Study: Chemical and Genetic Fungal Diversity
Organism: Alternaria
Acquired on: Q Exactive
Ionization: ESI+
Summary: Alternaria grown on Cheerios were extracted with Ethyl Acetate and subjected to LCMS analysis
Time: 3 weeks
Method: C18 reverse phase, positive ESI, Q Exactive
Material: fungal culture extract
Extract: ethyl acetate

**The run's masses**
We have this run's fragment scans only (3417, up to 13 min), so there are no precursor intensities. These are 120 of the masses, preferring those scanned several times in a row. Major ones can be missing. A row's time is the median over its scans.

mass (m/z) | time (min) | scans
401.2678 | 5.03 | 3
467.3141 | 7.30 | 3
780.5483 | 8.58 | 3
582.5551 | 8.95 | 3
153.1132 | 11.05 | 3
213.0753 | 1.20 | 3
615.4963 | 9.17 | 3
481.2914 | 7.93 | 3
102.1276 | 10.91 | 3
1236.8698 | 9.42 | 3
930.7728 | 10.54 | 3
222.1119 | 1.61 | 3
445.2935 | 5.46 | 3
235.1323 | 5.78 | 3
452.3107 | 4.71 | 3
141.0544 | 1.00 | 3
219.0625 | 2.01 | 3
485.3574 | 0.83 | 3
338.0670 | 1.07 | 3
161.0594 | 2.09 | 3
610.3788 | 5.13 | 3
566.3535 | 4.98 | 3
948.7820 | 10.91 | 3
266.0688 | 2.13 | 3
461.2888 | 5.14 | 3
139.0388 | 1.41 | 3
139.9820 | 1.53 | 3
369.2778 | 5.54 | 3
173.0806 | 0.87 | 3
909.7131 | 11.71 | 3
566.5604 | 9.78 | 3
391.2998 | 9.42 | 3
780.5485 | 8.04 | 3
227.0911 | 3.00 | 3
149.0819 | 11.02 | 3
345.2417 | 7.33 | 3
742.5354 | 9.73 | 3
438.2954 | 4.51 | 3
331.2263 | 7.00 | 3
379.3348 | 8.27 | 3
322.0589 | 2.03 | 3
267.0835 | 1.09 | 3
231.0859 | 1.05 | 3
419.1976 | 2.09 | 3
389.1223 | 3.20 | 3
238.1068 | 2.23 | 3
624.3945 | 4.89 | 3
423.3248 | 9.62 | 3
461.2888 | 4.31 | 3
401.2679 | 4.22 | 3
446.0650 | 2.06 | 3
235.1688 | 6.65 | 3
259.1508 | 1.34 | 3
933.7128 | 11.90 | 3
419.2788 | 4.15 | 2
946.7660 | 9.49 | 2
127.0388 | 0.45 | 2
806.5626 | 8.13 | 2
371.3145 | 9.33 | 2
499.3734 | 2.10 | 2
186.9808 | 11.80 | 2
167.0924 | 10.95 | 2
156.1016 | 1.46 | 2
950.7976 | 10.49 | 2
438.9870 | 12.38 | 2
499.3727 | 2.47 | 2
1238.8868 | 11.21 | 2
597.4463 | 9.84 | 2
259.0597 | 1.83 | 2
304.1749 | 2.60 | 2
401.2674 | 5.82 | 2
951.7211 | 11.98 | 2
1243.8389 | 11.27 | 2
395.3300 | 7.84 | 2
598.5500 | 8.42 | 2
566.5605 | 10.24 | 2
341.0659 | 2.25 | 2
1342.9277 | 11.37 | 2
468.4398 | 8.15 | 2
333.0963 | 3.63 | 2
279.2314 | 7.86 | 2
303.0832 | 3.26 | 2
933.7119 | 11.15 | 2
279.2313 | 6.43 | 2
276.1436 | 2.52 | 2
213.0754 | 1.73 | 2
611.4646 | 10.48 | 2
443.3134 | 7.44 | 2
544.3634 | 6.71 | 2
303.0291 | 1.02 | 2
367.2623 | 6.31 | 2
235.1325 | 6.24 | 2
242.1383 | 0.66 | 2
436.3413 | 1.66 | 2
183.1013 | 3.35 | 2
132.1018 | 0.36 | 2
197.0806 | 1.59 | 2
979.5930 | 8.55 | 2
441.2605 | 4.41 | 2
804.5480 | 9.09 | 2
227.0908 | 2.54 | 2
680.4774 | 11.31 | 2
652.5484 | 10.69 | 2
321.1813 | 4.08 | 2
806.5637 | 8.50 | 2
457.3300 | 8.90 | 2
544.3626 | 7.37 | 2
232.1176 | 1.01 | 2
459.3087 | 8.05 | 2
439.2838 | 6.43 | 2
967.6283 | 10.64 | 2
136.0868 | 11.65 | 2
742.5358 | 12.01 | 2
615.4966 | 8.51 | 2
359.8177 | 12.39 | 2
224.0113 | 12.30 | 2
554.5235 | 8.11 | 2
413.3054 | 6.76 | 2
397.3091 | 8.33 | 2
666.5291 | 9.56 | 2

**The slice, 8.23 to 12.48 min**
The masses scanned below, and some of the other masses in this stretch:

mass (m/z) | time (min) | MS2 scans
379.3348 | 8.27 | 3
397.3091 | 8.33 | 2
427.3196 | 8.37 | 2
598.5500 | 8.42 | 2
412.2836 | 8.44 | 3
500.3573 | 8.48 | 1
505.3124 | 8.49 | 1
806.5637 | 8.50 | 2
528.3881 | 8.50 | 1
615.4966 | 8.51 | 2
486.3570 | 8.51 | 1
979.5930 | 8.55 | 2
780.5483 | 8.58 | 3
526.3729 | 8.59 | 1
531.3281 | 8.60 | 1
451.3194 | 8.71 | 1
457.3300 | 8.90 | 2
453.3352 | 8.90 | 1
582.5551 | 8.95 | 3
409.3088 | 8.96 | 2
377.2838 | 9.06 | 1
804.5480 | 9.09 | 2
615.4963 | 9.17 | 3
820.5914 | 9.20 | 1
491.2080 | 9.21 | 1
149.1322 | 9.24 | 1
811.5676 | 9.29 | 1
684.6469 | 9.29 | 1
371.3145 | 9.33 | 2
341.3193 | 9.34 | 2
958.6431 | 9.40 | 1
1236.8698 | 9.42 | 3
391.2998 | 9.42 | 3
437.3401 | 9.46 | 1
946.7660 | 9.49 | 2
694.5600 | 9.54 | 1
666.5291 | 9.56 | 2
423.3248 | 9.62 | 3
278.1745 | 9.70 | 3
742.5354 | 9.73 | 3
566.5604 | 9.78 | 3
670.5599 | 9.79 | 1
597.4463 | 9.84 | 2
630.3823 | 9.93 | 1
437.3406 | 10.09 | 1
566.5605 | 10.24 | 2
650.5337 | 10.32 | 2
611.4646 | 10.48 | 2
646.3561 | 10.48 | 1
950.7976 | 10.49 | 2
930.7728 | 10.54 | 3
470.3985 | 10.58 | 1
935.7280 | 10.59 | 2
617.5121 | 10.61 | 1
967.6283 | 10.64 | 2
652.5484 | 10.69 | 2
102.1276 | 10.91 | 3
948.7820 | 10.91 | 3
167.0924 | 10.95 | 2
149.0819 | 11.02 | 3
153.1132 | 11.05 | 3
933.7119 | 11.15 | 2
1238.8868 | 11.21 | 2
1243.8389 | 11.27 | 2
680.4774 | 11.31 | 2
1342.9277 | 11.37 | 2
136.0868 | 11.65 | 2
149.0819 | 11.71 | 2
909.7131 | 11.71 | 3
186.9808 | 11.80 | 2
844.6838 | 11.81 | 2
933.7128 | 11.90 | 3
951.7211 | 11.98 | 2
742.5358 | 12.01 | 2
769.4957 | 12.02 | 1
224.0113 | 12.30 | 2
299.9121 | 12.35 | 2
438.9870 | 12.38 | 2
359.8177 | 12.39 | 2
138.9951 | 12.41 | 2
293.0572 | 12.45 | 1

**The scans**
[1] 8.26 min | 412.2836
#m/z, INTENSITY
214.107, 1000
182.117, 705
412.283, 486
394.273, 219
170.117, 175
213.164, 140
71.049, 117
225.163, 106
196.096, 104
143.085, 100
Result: Ion formula C26H38NO3+; adduct and structure open. Likely class: Prenol lipids.
Peak assignments: 71.049 C4H7O+; 143.085 C11H11+; 170.117 C9H16NO2+; 182.117 C10H16NO2+; 196.096 C10H14NO3+; 213.164 C16H21+; 225.163 C17H21+; 394.273 C26H36NO2+ (H2O lost); 412.283 C26H38NO3+ (precursor)

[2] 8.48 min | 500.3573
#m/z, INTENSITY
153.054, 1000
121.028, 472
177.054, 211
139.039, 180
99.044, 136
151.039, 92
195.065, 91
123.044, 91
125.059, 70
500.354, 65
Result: Likely formula C27H46O7 ([M+NH4]+, ion C27H50NO7+).
Peak assignments: 99.044 C5H7O2+; 121.028 C7H5O2+; 123.044 C7H7O2+; 125.059 C7H9O2+; 139.039 C7H7O3+; 151.039 C8H7O3+; 153.054 C8H9O3+; 177.054 C10H9O3+; 195.065 C10H11O4+; 500.354 C27H50NO7+ (precursor)

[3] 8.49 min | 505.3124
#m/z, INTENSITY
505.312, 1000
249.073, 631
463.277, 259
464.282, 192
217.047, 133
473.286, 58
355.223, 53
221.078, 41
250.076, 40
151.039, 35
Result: Appears at about the same time as scan 2, and the two masses fit one molecule, C27H46O7, as [M+NH4]+ there and [M+Na]+ here. So this ion is probably C27H46NaO7+.
Peak assignments: 151.039 C8H7O3+; 217.047 C10H10NaO4+; 221.078 C10H14NaO4+; 249.073 C11H14NaO5+; 355.223 C21H32NaO3+; 473.286 C26H42NaO6+ (CH4O lost); 505.312 C27H46NaO7+ (precursor)

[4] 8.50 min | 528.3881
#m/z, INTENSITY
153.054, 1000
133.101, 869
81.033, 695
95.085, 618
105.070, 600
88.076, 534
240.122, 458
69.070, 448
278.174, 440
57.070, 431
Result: Ion formula probably C29H54NO7+.
Peak assignments: 57.070 C4H9+; 69.070 C5H9+; 81.033 C5H5O+; 88.076 C4H10NO+; 95.085 C7H11+; 105.070 C8H9+; 133.101 C10H13+; 153.054 C8H9O3+; 240.122 C12H18NO4+; 278.174 C16H24NO3+

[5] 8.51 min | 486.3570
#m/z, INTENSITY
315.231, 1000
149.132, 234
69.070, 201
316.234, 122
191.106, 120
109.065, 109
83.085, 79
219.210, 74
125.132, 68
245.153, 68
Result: Ion formula probably C30H48NO4+. Another ion of the same compound would help confirm this.
Peak assignments: 69.070 C5H9+; 83.085 C6H11+; 109.065 C7H9O+; 125.132 C9H17+; 149.132 C11H17+; 191.106 C12H15O2+; 219.210 C16H27+; 245.153 C16H21O2+; 315.231 C21H31O2+

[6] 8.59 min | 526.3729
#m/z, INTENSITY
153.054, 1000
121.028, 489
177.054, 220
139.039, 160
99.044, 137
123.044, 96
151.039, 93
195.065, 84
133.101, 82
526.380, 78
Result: Likely formula C29H48O7 ([M+NH4]+, ion C29H52NO7+).
Peak assignments: 99.044 C5H7O2+; 121.028 C7H5O2+; 123.044 C7H7O2+; 133.101 C10H13+; 139.039 C7H7O3+; 151.039 C8H7O3+; 153.054 C8H9O3+; 177.054 C10H9O3+; 195.065 C10H11O4+

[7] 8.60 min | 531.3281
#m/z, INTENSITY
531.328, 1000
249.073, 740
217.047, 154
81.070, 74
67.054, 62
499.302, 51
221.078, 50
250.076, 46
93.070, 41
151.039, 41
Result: Comes out with scan 6, and the two masses fit one molecule, C29H48O7, as [M+NH4]+ there and [M+Na]+ here. That would make the ion C29H48NaO7+.
Peak assignments: 67.054 C5H7+; 81.070 C6H9+; 93.070 C7H9+; 151.039 C8H7O3+; 217.047 C10H10NaO4+; 221.078 C10H14NaO4+; 249.073 C11H14NaO5+; 499.302 C28H44NaO6+ (CH4O lost); 531.328 C29H48NaO7+ (precursor)

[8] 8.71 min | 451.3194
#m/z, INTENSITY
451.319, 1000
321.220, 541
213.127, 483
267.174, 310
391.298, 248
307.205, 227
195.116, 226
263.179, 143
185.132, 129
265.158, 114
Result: Ion formula probably C30H43O3+.
Peak assignments: 185.132 C14H17+; 195.116 C15H15+; 213.127 C15H17O+; 263.179 C20H23+; 265.158 C19H21O+; 267.174 C19H23O+; 307.205 C22H27O+; 321.220 C23H29O+; 391.298 C28H39O+ (C2H4O2 lost); 451.319 C30H43O3+ (precursor)

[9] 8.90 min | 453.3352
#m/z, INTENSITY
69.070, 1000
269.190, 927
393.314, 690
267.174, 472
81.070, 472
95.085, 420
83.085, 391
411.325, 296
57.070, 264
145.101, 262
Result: Ion formula C30H45O3+; adduct and structure open. Likely class: Steroids and steroid derivatives.
Peak assignments: 57.070 C4H9+; 69.070 C5H9+; 81.070 C6H9+; 83.085 C6H11+; 95.085 C7H11+; 145.101 C11H13+; 267.174 C19H23O+; 269.190 C19H25O+; 393.314 C28H41O+ (C2H4O2 lost); 411.325 C28H43O2+ (C2H2O lost)

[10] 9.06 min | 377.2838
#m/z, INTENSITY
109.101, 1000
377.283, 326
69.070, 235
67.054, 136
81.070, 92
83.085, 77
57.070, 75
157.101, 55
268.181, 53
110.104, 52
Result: Ion formula probably C27H37O+.
Peak assignments: 57.070 C4H9+; 67.054 C5H7+; 69.070 C5H9+; 81.070 C6H9+; 83.085 C6H11+; 109.101 C8H13+; 157.101 C12H13+; 377.283 C27H37O+ (precursor)

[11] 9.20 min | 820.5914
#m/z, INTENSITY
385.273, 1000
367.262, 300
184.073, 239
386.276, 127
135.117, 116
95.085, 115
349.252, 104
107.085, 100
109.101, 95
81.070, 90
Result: Likely formula C47H78O10 ([M+NH4]+, ion C47H82NO10+).
Peak assignments: 81.070 C6H9+; 95.085 C7H11+; 107.085 C8H11+; 109.101 C8H13+; 135.117 C10H15+; 349.252 C25H33O+; 367.262 C25H35O2+; 385.273 C25H37O3+

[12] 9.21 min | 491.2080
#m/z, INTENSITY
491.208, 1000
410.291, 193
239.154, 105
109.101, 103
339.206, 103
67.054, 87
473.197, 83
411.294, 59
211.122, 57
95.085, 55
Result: Precursor loses H2O to 473.197. Low-mass fragments fit 109.101 C8H13+, 95.085 C7H11+, 67.054 C5H7+.

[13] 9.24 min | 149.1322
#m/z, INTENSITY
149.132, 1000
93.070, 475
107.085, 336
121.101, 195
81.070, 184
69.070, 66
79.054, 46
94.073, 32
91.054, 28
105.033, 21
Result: Ion formula C11H17+; adduct and structure open.
Peak assignments: 69.070 C5H9+ (C6H8 lost); 79.054 C6H7+ (C5H10 lost); 81.070 C6H9+ (C5H8 lost); 91.054 C7H7+ (C4H10 lost); 93.070 C7H9+ (C4H8 lost); 107.085 C8H11+ (C3H6 lost); 149.132 C11H17+ (precursor)

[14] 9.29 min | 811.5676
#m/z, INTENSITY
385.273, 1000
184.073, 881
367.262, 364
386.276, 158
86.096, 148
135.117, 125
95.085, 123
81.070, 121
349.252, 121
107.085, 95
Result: Low-mass fragments fit 135.117 C10H15+, 107.085 C8H11+, 95.085 C7H11+, 86.096 C5H12N+, 81.070 C6H9+.

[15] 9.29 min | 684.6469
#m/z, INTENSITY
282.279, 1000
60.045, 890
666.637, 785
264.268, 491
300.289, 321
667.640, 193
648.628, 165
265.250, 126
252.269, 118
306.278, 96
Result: Ion formula C42H86NO5+; adduct and structure open. Likely class: Sphingolipids.
Peak assignments: 60.045 C2H6NO+; 252.269 C17H34N+; 264.268 C18H34N+; 282.279 C18H36NO+; 300.289 C18H38NO2+; 306.278 C20H36NO+; 648.628 C42H82NO3+ (2 H2O lost); 666.637 C42H84NO4+ (H2O lost)

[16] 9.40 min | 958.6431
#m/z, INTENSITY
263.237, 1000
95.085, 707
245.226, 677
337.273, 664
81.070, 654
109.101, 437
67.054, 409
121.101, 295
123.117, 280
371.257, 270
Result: digalactosyldiacylglycerol; DGDG 18:2_18:2; C51H88O15; [M+NH4]+. Double-bond positions are not determined.
Peak assignments: 67.054 C5H7+; 81.070 C6H9+; 95.085 C7H11+; 109.101 C8H13+; 123.117 C9H15+; 245.226 C18H29+; 263.237 C18H31O+; 337.273 C21H37O3+; 371.257 C24H35O3+

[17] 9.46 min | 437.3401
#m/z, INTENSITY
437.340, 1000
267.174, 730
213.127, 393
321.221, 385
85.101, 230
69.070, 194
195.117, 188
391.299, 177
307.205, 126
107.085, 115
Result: Ion formula probably C30H45O2+.
Peak assignments: 69.070 C5H9+; 85.101 C6H13+; 107.085 C8H11+; 195.117 C15H15+; 213.127 C15H17O+; 267.174 C19H23O+; 307.205 C22H27O+; 321.221 C23H29O+; 391.299 C28H39O+ (C2H6O lost); 437.340 C30H45O2+ (precursor)

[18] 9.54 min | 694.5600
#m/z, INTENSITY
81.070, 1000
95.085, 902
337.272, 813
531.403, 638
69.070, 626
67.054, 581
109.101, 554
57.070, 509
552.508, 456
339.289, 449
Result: Ion C41H76NO7+; neutral C41H75NO7, RDBE 5; structure open.
Peak assignments: 57.070 C4H9+; 67.054 C5H7+; 69.070 C5H9+; 81.070 C6H9+; 95.085 C7H11+; 109.101 C8H13+; 337.272 C21H37O3+; 339.289 C21H39O3+

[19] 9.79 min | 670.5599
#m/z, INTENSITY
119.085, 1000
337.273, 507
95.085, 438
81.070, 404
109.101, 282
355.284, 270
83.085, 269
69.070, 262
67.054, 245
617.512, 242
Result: Ion formula C39H76NO7+; adduct and structure open.
Peak assignments: 67.054 C5H7+; 69.070 C5H9+; 81.070 C6H9+; 83.085 C6H11+; 95.085 C7H11+; 109.101 C8H13+; 119.085 C9H11+; 337.273 C21H37O3+; 355.284 C21H39O4+; 617.512 C39H69O5+ (2 H2O + NH3 lost)

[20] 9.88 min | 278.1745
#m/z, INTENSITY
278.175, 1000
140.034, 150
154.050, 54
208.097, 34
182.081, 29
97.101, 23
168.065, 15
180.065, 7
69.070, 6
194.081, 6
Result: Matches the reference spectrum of 2-hydroxy-6,6a,8,10-tetramethyl-6,7,8,9,10,10a-hexahydroisochromeno[4,3-c]pyridin-1-one. Formula C16H23NO3, ion [M+H]+, structure CC1CC(C)C2c3c(ccn(O)c3=O)OC(C)C2(C)C1. (Organoheterocyclic compounds / Benzopyrans).
Peak assignments: 140.034 C6H6NO3+; 154.050 C7H8NO3+; 168.065 C8H10NO3+; 180.065 C9H10NO3+ (C7H14 lost); 182.081 C9H12NO3+ (C7H12 lost); 194.081 C10H12NO3+ (C6H12 lost); 208.097 C11H14NO3+ (C5H10 lost); 278.175 C16H24NO3+ (precursor)

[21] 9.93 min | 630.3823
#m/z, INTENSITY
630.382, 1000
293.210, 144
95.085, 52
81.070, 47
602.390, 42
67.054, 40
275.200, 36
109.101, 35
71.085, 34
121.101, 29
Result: Likely formula C31H53N5O7 ([M+Na]+, ion C31H53N5NaO7+). Likely class: Peptidomimetics. Another ion of the same compound would help confirm this.
Peak assignments: 67.054 C5H7+; 71.085 C5H11+; 81.070 C6H9+; 95.085 C7H11+; 109.101 C8H13+; 275.200 C18H27O2+; 293.210 C18H29O3+; 602.390 C30H53N5NaO6+ (CO lost); 630.382 C31H53N5NaO7+ (precursor)

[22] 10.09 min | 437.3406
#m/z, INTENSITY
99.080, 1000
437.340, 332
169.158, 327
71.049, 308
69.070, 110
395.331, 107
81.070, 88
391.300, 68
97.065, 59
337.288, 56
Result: Ion formula probably C30H45O2+.
Peak assignments: 69.070 C5H9+; 71.049 C4H7O+; 81.070 C6H9+; 97.065 C6H9O+; 99.080 C6H11O+; 169.158 C11H21O+; 337.288 C25H37+; 391.300 C28H39O+ (C2H6O lost); 395.331 C28H43O+ (C2H2O lost); 437.340 C30H45O2+ (precursor)

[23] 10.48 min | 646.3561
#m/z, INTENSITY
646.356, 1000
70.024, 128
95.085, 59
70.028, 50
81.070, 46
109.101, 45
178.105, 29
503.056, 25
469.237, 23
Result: Likely formula C31H53N5O7 ([M+K]+, ion C31H53KN5O7+). Another ion of the same compound would help confirm this.
Peak assignments: 70.028 C3H4NO+; 81.070 C6H9+; 95.085 C7H11+; 109.101 C8H13+; 469.237 C29H36KNO2+•; 646.356 C31H53KN5O7+ (precursor)

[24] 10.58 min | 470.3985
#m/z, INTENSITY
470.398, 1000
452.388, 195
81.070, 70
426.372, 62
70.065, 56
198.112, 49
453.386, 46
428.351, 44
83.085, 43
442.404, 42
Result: Ion formula C31H52NO2+; adduct and structure open.
Peak assignments: 70.065 C4H8N+; 81.070 C6H9+; 83.085 C6H11+; 426.372 C29H48NO+ (C2H4O lost); 428.351 C28H46NO2+ (C3H6 lost); 442.404 C30H52NO+ (CO lost); 452.388 C31H50NO+ (H2O lost); 470.398 C31H52NO2+ (precursor)

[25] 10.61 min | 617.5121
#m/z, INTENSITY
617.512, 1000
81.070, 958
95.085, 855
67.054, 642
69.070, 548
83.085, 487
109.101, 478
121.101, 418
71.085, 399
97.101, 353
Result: Ion formula probably C39H69O5+.
Peak assignments: 67.054 C5H7+; 69.070 C5H9+; 71.085 C5H11+; 81.070 C6H9+; 83.085 C6H11+; 95.085 C7H11+; 97.101 C7H13+; 109.101 C8H13+; 617.512 C39H69O5+ (precursor)

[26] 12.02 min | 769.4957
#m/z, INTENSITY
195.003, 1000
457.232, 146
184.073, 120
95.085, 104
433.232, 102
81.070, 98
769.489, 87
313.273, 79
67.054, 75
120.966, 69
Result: Likely formula C40H75O10P ([M+Na]+, ion C40H75NaO10P+). Likely class: Glycerophospholipids.
Peak assignments: 67.054 C5H7+; 81.070 C6H9+; 95.085 C7H11+; 195.003 C3H9NaO6P+; 313.273 C19H37O3+; 433.232 C19H39NaO7P+; 457.232 C21H39NaO7P+; 769.489 C40H75NaO10P+ (precursor)

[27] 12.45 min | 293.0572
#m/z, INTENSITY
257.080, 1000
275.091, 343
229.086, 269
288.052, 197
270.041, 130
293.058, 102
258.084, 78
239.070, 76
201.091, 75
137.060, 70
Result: Precursor loses HCl to 257.080. Low-mass fragments fit 137.060 C8H9O2+.

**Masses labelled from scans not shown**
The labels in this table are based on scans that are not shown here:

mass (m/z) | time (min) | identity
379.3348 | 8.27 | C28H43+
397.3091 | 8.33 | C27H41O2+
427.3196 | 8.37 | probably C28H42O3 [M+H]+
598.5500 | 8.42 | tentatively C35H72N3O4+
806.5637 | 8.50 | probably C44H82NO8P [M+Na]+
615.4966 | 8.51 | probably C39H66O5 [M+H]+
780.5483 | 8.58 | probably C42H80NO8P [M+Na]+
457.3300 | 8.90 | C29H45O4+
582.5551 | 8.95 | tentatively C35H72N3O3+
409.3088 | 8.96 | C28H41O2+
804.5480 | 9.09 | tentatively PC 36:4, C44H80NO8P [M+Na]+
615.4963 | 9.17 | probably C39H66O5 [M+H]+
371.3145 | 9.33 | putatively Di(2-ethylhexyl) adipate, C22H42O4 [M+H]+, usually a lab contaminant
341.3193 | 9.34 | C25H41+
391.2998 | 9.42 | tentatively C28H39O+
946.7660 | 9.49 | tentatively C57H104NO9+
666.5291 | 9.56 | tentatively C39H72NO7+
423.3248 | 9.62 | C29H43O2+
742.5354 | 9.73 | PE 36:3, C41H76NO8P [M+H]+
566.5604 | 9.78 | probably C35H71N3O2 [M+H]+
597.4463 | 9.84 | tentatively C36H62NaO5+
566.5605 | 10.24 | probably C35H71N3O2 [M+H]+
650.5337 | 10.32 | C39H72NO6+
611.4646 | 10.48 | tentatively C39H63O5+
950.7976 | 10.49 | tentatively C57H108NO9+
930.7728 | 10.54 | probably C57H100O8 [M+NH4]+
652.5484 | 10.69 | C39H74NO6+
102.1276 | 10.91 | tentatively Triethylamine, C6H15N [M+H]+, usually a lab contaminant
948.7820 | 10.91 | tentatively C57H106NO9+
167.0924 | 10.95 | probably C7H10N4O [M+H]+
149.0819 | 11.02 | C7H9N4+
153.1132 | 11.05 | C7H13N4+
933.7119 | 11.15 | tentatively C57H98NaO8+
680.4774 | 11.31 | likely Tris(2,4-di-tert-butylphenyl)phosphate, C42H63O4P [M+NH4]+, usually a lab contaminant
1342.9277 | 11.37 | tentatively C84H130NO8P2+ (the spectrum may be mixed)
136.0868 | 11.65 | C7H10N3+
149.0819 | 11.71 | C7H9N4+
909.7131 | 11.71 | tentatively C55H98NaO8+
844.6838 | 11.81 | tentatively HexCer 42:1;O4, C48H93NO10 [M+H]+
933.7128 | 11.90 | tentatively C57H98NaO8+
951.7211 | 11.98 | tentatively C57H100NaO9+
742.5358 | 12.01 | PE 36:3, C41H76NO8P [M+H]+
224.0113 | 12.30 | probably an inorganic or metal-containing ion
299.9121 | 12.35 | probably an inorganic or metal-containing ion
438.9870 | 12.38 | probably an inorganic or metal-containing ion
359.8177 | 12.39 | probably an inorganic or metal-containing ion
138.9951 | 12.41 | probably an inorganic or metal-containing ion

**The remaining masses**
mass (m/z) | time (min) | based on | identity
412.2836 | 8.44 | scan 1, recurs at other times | C26H38NO3+ (perhaps background, or a peak's tail)
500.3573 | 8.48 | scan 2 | probably C27H46O7 [M+NH4]+
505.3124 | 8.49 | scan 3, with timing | probably [M+Na]+ of the molecule that gives 500.3573 (C27H46O7)
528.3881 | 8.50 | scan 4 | tentatively C29H54NO7+
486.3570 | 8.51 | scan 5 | tentatively C30H48NO4+
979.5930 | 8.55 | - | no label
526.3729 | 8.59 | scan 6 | probably C29H48O7 [M+NH4]+
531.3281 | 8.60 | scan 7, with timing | probably [M+Na]+ of the molecule that gives 526.3729 (C29H48O7)
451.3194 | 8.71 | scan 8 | tentatively C30H43O3+
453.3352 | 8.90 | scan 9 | C30H45O3+
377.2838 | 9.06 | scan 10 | tentatively C27H37O+
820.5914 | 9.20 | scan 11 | probably C47H78O10 [M+NH4]+
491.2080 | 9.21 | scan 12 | no label
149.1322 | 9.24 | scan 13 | C11H17+
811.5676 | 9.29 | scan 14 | no label
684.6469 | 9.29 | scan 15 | C42H86NO5+
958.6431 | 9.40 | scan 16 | DGDG 18:2_18:2, C51H88O15 [M+NH4]+
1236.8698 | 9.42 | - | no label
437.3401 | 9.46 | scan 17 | tentatively C30H45O2+
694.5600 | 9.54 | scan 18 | C41H76NO7+
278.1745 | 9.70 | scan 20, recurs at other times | putatively 2-hydroxy-6,6a,8,10-tetramethyl-6,7,8,9,10,10a-hexahydroisochromeno[4,3-c]pyridin-1-one, C16H23NO3 [M+H]+ (perhaps background, or a peak's tail)
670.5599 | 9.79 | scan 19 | C39H76NO7+
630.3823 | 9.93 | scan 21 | probably C31H53N5O7 [M+Na]+
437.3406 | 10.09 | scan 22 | tentatively C30H45O2+
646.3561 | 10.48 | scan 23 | probably C31H53N5O7 [M+K]+
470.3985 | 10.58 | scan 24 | C31H52NO2+
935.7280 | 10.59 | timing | probably [M+Na]+ of the molecule that gives 930.7728 (C57H100O8)
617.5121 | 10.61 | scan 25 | tentatively C39H69O5+
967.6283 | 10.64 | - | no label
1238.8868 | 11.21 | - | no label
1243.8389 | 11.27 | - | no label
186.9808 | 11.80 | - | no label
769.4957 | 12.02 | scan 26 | probably C40H75O10P [M+Na]+
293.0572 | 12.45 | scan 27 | no label

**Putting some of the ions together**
- At 8.48 min, 2 masses probably come from one molecule, C27H46O7: 500.3573 [M+NH4]+ and 505.3124 [M+Na]+.
- At 8.59 min, 2 masses probably come from one molecule, C29H48O7: 526.3729 [M+NH4]+ and 531.3281 [M+Na]+.
- At 10.54 min, 2 masses probably come from one molecule, C57H100O8: 930.7728 [M+NH4]+ and 935.7280 [M+Na]+.